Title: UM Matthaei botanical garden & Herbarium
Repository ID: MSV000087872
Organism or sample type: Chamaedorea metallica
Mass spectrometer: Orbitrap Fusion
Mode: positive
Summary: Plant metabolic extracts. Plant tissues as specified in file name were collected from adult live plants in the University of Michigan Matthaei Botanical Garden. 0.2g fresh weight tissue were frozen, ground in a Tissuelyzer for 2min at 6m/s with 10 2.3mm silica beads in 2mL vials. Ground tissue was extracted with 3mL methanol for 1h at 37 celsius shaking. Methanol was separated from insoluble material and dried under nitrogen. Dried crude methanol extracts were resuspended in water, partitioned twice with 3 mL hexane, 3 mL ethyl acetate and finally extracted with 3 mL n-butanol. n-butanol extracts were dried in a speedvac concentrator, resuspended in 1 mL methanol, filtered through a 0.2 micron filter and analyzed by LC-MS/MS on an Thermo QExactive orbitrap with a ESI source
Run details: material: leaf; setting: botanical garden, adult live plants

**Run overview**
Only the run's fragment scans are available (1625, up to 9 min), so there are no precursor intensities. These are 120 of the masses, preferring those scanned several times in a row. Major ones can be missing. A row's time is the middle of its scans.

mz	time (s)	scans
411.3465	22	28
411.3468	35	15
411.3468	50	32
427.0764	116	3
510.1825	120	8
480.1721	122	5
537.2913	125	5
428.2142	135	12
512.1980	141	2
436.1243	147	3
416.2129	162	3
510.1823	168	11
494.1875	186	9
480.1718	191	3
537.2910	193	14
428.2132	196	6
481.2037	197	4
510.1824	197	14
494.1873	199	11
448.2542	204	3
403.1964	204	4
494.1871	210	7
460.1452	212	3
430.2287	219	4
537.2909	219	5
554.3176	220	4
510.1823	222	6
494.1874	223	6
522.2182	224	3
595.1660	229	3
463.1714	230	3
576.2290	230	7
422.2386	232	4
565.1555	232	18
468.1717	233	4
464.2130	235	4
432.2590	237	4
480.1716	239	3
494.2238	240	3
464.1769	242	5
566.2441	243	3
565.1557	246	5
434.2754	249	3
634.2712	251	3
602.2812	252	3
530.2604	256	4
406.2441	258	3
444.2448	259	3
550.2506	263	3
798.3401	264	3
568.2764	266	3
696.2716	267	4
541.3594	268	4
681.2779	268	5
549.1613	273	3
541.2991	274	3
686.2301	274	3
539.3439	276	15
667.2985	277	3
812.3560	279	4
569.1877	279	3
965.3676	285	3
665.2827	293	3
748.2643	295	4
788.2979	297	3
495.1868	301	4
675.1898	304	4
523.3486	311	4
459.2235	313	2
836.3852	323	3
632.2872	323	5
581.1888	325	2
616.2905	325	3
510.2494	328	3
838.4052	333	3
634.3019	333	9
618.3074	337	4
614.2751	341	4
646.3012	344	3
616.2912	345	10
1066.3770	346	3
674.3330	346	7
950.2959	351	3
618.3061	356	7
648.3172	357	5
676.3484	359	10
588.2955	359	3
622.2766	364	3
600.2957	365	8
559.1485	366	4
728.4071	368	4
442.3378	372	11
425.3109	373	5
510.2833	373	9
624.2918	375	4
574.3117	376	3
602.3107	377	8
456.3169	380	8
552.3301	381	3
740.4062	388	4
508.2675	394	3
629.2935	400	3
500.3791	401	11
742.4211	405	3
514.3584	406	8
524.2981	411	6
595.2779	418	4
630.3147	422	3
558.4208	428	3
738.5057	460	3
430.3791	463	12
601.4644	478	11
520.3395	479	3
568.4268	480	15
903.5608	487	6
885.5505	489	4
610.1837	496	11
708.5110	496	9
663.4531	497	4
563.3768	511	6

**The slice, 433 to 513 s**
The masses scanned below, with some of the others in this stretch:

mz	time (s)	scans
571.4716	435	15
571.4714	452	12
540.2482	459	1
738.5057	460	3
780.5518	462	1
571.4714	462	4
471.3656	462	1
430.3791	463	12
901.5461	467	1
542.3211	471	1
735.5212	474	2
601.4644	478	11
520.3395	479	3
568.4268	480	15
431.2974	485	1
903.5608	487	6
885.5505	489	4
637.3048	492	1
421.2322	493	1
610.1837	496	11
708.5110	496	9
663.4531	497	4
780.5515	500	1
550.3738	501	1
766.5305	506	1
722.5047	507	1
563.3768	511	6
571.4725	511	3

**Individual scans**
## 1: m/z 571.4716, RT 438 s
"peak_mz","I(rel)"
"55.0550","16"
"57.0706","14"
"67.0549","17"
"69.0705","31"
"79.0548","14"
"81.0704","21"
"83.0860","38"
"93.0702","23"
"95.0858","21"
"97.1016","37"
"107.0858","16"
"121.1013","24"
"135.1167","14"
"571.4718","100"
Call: Best ion formula, uncertain: C37H63O4+.
Peaks: 55.0550 C4H7+; 57.0706 C4H9+; 67.0549 C5H7+; 69.0705 C5H9+; 79.0548 C6H7+; 81.0704 C6H9+; 83.0860 C6H11+; 93.0702 C7H9+; 95.0858 C7H11+; 97.1016 C7H13+; 107.0858 C8H11+; 121.1013 C9H13+; 135.1167 C10H15+; 571.4718 C37H63O4+ precursor

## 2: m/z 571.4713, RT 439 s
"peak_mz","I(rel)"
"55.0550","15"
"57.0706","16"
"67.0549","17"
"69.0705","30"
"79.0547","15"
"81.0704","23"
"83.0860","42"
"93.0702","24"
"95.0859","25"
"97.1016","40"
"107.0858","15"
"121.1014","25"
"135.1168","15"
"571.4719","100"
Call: Best ion formula, uncertain: C37H63O4+.
Peaks: 55.0550 C4H7+; 57.0706 C4H9+; 67.0549 C5H7+; 69.0705 C5H9+; 79.0547 C6H7+; 81.0704 C6H9+; 83.0860 C6H11+; 93.0702 C7H9+; 95.0859 C7H11+; 97.1016 C7H13+; 107.0858 C8H11+; 121.1014 C9H13+; 135.1168 C10H15+; 571.4719 C37H63O4+ precursor

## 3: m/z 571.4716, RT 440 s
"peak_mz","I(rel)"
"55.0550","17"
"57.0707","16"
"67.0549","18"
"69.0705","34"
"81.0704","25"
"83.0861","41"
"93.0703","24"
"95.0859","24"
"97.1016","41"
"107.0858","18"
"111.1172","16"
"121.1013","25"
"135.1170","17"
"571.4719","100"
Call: Best ion formula, uncertain: C37H63O4+.
Peaks: 55.0550 C4H7+; 57.0707 C4H9+; 67.0549 C5H7+; 69.0705 C5H9+; 81.0704 C6H9+; 83.0861 C6H11+; 93.0703 C7H9+; 95.0859 C7H11+; 97.1016 C7H13+; 107.0858 C8H11+; 111.1172 C8H15+; 121.1013 C9H13+; 135.1170 C10H15+; 571.4719 C37H63O4+ precursor

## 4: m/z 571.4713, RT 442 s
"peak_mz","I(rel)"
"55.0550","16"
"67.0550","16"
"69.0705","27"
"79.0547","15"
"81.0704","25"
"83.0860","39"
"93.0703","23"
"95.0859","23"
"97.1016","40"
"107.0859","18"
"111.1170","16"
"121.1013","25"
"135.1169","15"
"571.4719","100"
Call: Best ion formula, uncertain: C37H63O4+.
Peaks: 55.0550 C4H7+; 67.0550 C5H7+; 69.0705 C5H9+; 79.0547 C6H7+; 81.0704 C6H9+; 83.0860 C6H11+; 93.0703 C7H9+; 95.0859 C7H11+; 97.1016 C7H13+; 107.0859 C8H11+; 111.1170 C8H15+; 121.1013 C9H13+; 135.1169 C10H15+; 571.4719 C37H63O4+ precursor

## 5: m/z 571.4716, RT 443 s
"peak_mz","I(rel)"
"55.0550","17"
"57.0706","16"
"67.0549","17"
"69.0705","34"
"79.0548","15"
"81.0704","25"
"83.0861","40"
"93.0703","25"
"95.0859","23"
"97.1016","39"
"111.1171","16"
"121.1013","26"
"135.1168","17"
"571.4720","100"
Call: Best ion formula, uncertain: C37H63O4+.
Peaks: 55.0550 C4H7+; 57.0706 C4H9+; 67.0549 C5H7+; 69.0705 C5H9+; 79.0548 C6H7+; 81.0704 C6H9+; 83.0861 C6H11+; 93.0703 C7H9+; 95.0859 C7H11+; 97.1016 C7H13+; 111.1171 C8H15+; 121.1013 C9H13+; 135.1168 C10H15+; 571.4720 C37H63O4+ precursor

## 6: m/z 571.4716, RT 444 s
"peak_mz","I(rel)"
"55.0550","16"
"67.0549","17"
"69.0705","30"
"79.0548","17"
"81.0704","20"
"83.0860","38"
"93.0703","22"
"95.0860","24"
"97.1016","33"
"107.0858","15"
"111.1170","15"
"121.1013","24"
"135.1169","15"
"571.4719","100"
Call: Best ion formula, uncertain: C37H63O4+.
Peaks: 55.0550 C4H7+; 67.0549 C5H7+; 69.0705 C5H9+; 79.0548 C6H7+; 81.0704 C6H9+; 83.0860 C6H11+; 93.0703 C7H9+; 95.0860 C7H11+; 97.1016 C7H13+; 107.0858 C8H11+; 111.1170 C8H15+; 121.1013 C9H13+; 135.1169 C10H15+; 571.4719 C37H63O4+ precursor

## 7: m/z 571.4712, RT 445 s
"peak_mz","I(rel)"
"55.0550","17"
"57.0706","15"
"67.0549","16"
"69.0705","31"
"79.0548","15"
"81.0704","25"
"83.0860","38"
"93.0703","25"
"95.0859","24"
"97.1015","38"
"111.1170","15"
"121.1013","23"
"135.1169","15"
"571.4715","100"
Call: Best ion formula, uncertain: C37H63O4+.
Peaks: 55.0550 C4H7+; 57.0706 C4H9+; 67.0549 C5H7+; 69.0705 C5H9+; 79.0548 C6H7+; 81.0704 C6H9+; 83.0860 C6H11+; 93.0703 C7H9+; 95.0859 C7H11+; 97.1015 C7H13+; 111.1170 C8H15+; 121.1013 C9H13+; 135.1169 C10H15+; 571.4715 C37H63O4+ precursor

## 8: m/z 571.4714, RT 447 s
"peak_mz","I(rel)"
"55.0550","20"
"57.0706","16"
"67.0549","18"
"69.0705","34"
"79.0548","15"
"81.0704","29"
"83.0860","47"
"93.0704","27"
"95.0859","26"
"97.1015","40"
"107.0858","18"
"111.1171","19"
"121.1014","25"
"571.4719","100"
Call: Best ion formula, uncertain: C37H63O4+.
Peaks: 55.0550 C4H7+; 57.0706 C4H9+; 67.0549 C5H7+; 69.0705 C5H9+; 79.0548 C6H7+; 81.0704 C6H9+; 83.0860 C6H11+; 93.0704 C7H9+; 95.0859 C7H11+; 97.1015 C7H13+; 107.0858 C8H11+; 111.1171 C8H15+; 121.1014 C9H13+; 571.4719 C37H63O4+ precursor

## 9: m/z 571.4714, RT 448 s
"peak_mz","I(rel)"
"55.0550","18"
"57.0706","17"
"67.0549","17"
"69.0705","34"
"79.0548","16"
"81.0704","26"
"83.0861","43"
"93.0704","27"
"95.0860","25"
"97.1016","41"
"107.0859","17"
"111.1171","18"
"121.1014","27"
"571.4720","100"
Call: Best ion formula, uncertain: C37H63O4+.
Peaks: 55.0550 C4H7+; 57.0706 C4H9+; 67.0549 C5H7+; 69.0705 C5H9+; 79.0548 C6H7+; 81.0704 C6H9+; 83.0861 C6H11+; 93.0704 C7H9+; 95.0860 C7H11+; 97.1016 C7H13+; 107.0859 C8H11+; 111.1171 C8H15+; 121.1014 C9H13+; 571.4720 C37H63O4+ precursor

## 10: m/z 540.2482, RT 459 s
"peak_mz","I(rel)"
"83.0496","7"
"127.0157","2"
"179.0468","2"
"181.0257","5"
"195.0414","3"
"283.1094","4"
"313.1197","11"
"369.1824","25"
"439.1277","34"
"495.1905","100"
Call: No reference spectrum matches. Formula candidates: C28H40NNaO6P+, score 0.09. Neutral losses: C2H7N to 495.1905. By mass alone: 83.0496 C5H7O+.

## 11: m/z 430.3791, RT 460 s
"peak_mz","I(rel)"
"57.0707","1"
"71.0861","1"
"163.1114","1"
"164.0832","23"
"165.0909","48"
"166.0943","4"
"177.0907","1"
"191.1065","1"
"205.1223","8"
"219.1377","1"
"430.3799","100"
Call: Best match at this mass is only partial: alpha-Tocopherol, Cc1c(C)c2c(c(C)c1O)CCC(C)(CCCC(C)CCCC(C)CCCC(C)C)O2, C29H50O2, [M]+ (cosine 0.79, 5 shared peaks). Formula: undetermined.

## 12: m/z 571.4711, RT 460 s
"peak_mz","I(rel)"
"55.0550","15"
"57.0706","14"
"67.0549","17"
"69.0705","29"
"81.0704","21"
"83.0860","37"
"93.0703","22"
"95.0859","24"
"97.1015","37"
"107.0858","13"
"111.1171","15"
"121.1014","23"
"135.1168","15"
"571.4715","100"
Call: Best ion formula, uncertain: C37H63O4+.
Peaks: 55.0550 C4H7+; 57.0706 C4H9+; 67.0549 C5H7+; 69.0705 C5H9+; 81.0704 C6H9+; 83.0860 C6H11+; 93.0703 C7H9+; 95.0859 C7H11+; 97.1015 C7H13+; 107.0858 C8H11+; 111.1171 C8H15+; 121.1014 C9H13+; 135.1168 C10H15+; 571.4715 C37H63O4+ precursor

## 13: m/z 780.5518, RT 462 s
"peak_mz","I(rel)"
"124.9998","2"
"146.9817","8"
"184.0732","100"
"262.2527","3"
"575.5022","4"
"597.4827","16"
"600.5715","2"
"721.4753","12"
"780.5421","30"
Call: Best ion formula, uncertain: C42H80NNaO8P+. Confidence 0.62. Class: Glycerophospholipids.
Peaks: 146.9817 C2H5NaO4P+; 721.4753 C39H71NaO8P+

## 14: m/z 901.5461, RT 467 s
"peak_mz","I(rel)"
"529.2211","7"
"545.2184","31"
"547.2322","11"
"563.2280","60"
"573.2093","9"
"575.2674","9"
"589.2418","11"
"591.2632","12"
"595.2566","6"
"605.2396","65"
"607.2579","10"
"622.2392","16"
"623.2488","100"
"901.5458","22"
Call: Best ion formula, uncertain: C55H73N4O7+. Confidence 0.64.
Chance of each structure for C55H72N4O7 [M+H]+: C=CC1=C(C)C2=NC1=CC1=NC(=C(CC)C1=CO)C=c1[nH]c3c(c1C)C(=O)C(O)(C(=O)OC)C=3C1=NC(=C2)C(C)C1CCC(=O)OCC=C(C)CCCC(C)CCCC(C)CCCC(C)C 0.50; not listed 0.50
Peaks: 529.2211 C32H33O7+; 545.2184 C33H29N4O4+; 563.2280 C33H31N4O5+; 575.2674 C35H35N4O4+; 591.2632 C35H35N4O5+; 595.2566 C34H35N4O6+; 605.2396 C35H33N4O6+; 607.2579 C35H35N4O6+; 623.2488 C35H35N4O7+; 901.5458 C55H73N4O7+ precursor

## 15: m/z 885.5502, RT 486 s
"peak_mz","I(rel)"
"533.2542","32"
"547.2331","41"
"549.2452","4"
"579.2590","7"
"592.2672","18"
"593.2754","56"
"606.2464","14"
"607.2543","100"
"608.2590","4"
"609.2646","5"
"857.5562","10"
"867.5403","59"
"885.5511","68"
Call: [M+H]+ of C55H72N4O6; a weak lead is Pheophytin-b, C=Cc1c(C)c2cc3nc(c4c5[nH]c(cc6nc(cc1[nH]2)C(C=O)=C6CC)c(C)c5C(=O)C4C(=O)OC)C(CCC(=O)OCC=C(C)CCCC(C)CCCC(C)CCCC(C)C)C3C or something close to it. Confidence 0.57. Class: Tetrapyrroles and derivatives. This scan alone may not settle the call.
Peaks: 533.2542 C33H33N4O3+; 547.2331 C33H31N4O4+; 579.2590 C34H35N4O5+; 592.2672 C37H38NO6+; 593.2754 C35H37N4O5+; 606.2464 C35H34N4O6+•; 607.2543 C35H35N4O6+; 857.5562 C54H73N4O5+; 867.5403 C55H71N4O5+; 885.5511 C55H73N4O6+ precursor

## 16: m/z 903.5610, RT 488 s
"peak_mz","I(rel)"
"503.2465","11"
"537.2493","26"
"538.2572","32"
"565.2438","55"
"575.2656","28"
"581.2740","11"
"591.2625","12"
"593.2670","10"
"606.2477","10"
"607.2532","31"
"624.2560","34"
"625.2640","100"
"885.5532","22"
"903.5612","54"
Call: [M+H]+ of C55H74N4O7; a weak lead is C=Cc1c(C)c2cc3nc(c4c5nc(cc6[nH]c(cc1[nH]2)c(C)c6CC)C(C)=C5C(=O)OC4(O)C(=O)OC)C(CCC(=O)OCC=C(C)CCCC(C)CCCC(C)CCCC(C)C)C3C or something close to it. Confidence 0.60. Class: Tetrapyrroles and derivatives.
Peaks: 537.2493 C32H33N4O4+; 565.2438 C33H33N4O5+; 575.2656 C35H35N4O4+; 581.2740 C34H37N4O5+; 591.2625 C35H35N4O5+; 593.2670 C36H37N2O6+; 606.2477 C37H36NO7+; 607.2532 C35H35N4O6+; 624.2560 C35H36N4O7+•; 625.2640 C35H37N4O7+; 885.5532 C55H73N4O6+; 903.5612 C55H75N4O7+ precursor

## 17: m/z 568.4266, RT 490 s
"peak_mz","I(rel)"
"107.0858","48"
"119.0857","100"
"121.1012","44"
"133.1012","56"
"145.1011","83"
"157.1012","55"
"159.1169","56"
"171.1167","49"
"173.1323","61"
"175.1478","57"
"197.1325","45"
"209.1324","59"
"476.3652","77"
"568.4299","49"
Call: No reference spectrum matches. Formula candidates: C38H54N3O+, score 0.15. By mass alone: 173.1323 C13H17+, 171.1167 C13H15+, 159.1169 C12H15+, 157.1012 C12H13+, 145.1011 C11H13+, 133.1012 C10H13+, 121.1012 C9H13+, 119.0857 C9H11+, 107.0858 C8H11+.

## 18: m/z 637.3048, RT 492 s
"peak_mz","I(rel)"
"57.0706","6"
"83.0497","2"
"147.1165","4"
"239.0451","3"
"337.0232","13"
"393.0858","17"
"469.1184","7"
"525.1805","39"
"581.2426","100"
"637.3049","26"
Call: Ion C37H41N4O6+, likely [M+H]+ of C37H40N4O6; structure open. Confidence 0.82. Class: Tetrapyrroles and derivatives. This scan alone may not settle the call.
Chance of each structure for C37H40N4O6 [M+H]+: C=Cc1c(C)c2cc3nc(c(CC(=O)OC)c4nc(cc5[nH]c(cc1[nH]2)c(C)c5CC)C(C)=C4C(=O)OC)C(=CCC(=O)OC)C3C 0.21; C=Cc1c(C)c2cc3nc(c(CCC(=O)OC)c4nc(cc5[nH]c(cc1[nH]2)c(C)c5CC)C(C)=C4C(=O)OC)C(CCC(=O)O)=C3C 0.03; not listed 0.76
Peaks: 57.0706 C4H9+; 525.1805 C29H25N4O6+; 581.2426 C33H33N4O6+; 637.3049 C37H41N4O6+ precursor

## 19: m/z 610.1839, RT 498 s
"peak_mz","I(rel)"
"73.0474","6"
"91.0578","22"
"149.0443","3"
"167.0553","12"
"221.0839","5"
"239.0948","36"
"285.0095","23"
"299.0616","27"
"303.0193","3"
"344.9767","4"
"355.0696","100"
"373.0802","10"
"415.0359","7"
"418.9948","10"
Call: Reads as siloxane background ion. Confidence 0.95.

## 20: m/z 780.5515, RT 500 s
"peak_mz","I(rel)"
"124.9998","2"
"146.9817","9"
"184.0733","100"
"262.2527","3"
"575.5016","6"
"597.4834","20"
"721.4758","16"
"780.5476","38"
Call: Best ion formula, uncertain: C42H80NNaO8P+. Confidence 0.62. Class: Glycerophospholipids.
Peaks: 146.9817 C2H5NaO4P+; 721.4758 C39H71NaO8P+; 780.5476 C42H80NNaO8P+ precursor

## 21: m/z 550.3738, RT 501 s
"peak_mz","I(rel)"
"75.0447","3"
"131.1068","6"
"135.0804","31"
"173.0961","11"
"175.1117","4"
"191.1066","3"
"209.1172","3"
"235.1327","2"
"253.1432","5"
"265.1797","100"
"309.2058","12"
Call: [M+NH4]+ of C31H48O7; best candidate, uncertain: CCCCOCCOCC(O)COc1ccc(C(C)(C)c2ccc(OCC(O)COCCCC)cc2)cc1. Confidence 0.65. Class: Benzene and substituted derivatives.
Chance of each structure for C31H48O7 [M+NH4]+: CCCCOCCOCC(O)COc1ccc(C(C)(C)c2ccc(OCC(O)COCCCC)cc2)cc1 0.65; CC(C)COCCOCC(O)COc1ccc(C(C)(C)c2ccc(OCC(O)COCC(C)C)cc2)cc1 (in silico) 0.03; not listed 0.32
Peaks: 131.1068 C7H15O2+; 135.0804 C9H11O+; 173.0961 C12H13O+; 253.1432 C14H21O4+; 265.1797 C16H25O3+; 309.2058 C18H29O4+

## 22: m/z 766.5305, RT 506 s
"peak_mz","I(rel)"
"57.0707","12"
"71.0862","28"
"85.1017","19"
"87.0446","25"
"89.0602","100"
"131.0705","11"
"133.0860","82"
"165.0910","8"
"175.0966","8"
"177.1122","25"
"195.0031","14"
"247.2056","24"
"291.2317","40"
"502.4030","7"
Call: [M+NH4]+ of C39H72O13; a weak lead is CCCCCCCCCc1ccc(OCCOCCOCCOCCOCCOCCOCCOCCOCCOCCOCCOCCO)cc1 or something close to it. Confidence 0.52.
Chance of each structure for C39H72O13 [M+NH4]+: CCCCCCCCCc1ccc(OCCOCCOCCOCCOCCOCCOCCOCCOCCOCCOCCOCCO)cc1 0.33; CCCCCCC(C)(C)c1ccc(OCCOCCOCCOCCOCCOCCOCCOCCOCCOCCOCCOCCO)cc1 0.04; not listed 0.63
Peaks: 57.0707 C4H9+; 71.0862 C5H11+; 85.1017 C6H13+; 87.0446 C4H7O2+; 89.0602 C4H9O2+; 131.0705 C6H11O3+; 133.0860 C6H13O3+; 165.0910 C10H13O2+; 175.0966 C8H15O4+; 177.1122 C8H17O4+; 247.2056 C17H27O+; 291.2317 C19H31O2+

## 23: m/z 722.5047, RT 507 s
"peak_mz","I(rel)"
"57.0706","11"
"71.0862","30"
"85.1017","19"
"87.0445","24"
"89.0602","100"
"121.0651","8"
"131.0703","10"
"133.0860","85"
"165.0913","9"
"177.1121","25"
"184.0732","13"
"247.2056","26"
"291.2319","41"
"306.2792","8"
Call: [M+NH4]+ of C37H68O12; a weak lead is CCCCCCCCCc1ccc(OCCOCCOCCOCCOCCOCCOCCOCCOCCOCCOCCO)cc1 or something close to it. Confidence 0.52. Class: Phenol ethers.
Chance of each structure for C37H68O12 [M+NH4]+: CCCCCCCCCc1ccc(OCCOCCOCCOCCOCCOCCOCCOCCOCCOCCOCCO)cc1 0.37; CCCCCCC(C)(C)c1ccc(OCCOCCOCCOCCOCCOCCOCCOCCOCCOCCOCCO)cc1 0.11; CCC(C)CCC(CC)c1ccc(OCCOCCOCCOCCOCCOCCOCCOCCOCCOCCOCCO)cc1 0.06; not listed 0.46
Peaks: 57.0706 C4H9+; 71.0862 C5H11+; 85.1017 C6H13+; 87.0445 C4H7O2+; 89.0602 C4H9O2+; 121.0651 C8H9O+; 131.0703 C6H11O3+; 133.0860 C6H13O3+; 165.0913 C10H13O2+; 177.1121 C8H17O4+; 247.2056 C17H27O+; 291.2319 C19H31O2+; 306.2792 C20H36NO+

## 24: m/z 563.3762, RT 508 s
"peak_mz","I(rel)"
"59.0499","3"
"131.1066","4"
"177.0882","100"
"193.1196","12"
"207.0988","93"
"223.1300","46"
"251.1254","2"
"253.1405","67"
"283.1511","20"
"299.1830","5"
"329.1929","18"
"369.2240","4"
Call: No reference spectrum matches. Formula candidates: C27H56NaO10+, score 0.26.

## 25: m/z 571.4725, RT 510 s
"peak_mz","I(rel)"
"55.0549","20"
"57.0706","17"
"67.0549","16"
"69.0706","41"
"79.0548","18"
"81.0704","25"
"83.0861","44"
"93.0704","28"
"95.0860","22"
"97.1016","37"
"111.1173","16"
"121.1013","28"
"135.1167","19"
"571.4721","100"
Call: Best ion formula, uncertain: C37H63O4+.
Peaks: 55.0549 C4H7+; 57.0706 C4H9+; 67.0549 C5H7+; 69.0706 C5H9+; 79.0548 C6H7+; 81.0704 C6H9+; 83.0861 C6H11+; 93.0704 C7H9+; 95.0860 C7H11+; 97.1016 C7H13+; 111.1173 C8H15+; 121.1013 C9H13+; 135.1167 C10H15+; 571.4721 C37H63O4+ precursor

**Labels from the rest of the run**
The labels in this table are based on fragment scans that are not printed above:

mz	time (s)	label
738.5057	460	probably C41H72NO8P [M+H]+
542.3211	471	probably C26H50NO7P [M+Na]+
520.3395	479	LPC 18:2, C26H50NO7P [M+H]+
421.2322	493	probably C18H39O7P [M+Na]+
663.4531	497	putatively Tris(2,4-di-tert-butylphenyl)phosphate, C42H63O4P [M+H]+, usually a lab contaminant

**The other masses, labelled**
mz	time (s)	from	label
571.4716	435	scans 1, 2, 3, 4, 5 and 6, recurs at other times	tentatively C37H63O4+ (perhaps background, or a peak's tail)
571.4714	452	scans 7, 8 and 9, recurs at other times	tentatively C37H63O4+ (perhaps background, or a peak's tail)
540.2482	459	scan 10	unassigned
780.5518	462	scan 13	tentatively C42H80NNaO8P+
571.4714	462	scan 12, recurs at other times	tentatively C37H63O4+ (perhaps background, or a peak's tail)
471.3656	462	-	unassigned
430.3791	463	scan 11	unassigned
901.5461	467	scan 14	tentatively C55H73N4O7+
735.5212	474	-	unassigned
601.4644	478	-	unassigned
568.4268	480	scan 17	unassigned
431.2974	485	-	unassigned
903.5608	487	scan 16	tentatively C=Cc1c(C)c2cc3nc(c4c5nc(cc6[nH]c(cc1[nH]2)c(C)c6CC)C(C)=C5C(=O)OC4(O)C(=O)OC)C(CCC(=O)OCC=C(C)CCCC(C)CCCC(C)CCCC(C)C)C3C or an isomer, C55H74N4O7 [M+H]+
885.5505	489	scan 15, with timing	tentatively Pheophytin-b or an isomer, C55H72N4O6 [M+H]+, though it may just be [M+H-H2O]+ of the molecule that gives 903.5608 (C55H74N4O7)
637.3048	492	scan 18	probably C37H40N4O6 [M+H]+
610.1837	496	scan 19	probably a siloxane background ion
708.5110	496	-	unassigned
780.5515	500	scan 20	tentatively C42H80NNaO8P+
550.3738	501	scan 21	tentatively CCCCOCCOCC(O)COc1ccc(C(C)(C)c2ccc(OCC(O)COCCCC)cc2)cc1, C31H48O7 [M+NH4]+, usually a lab contaminant
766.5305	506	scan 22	tentatively CCCCCCCCCc1ccc(OCCOCCOCCOCCOCCOCCOCCOCCOCCOCCOCCOCCO)cc1 or an isomer, C39H72O13 [M+NH4]+, usually a lab contaminant
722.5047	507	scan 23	tentatively CCCCCCCCCc1ccc(OCCOCCOCCOCCOCCOCCOCCOCCOCCOCCOCCO)cc1 or an isomer, C37H68O12 [M+NH4]+, usually a lab contaminant
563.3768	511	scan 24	unassigned
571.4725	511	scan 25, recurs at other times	tentatively C37H63O4+ (perhaps background, or a peak's tail)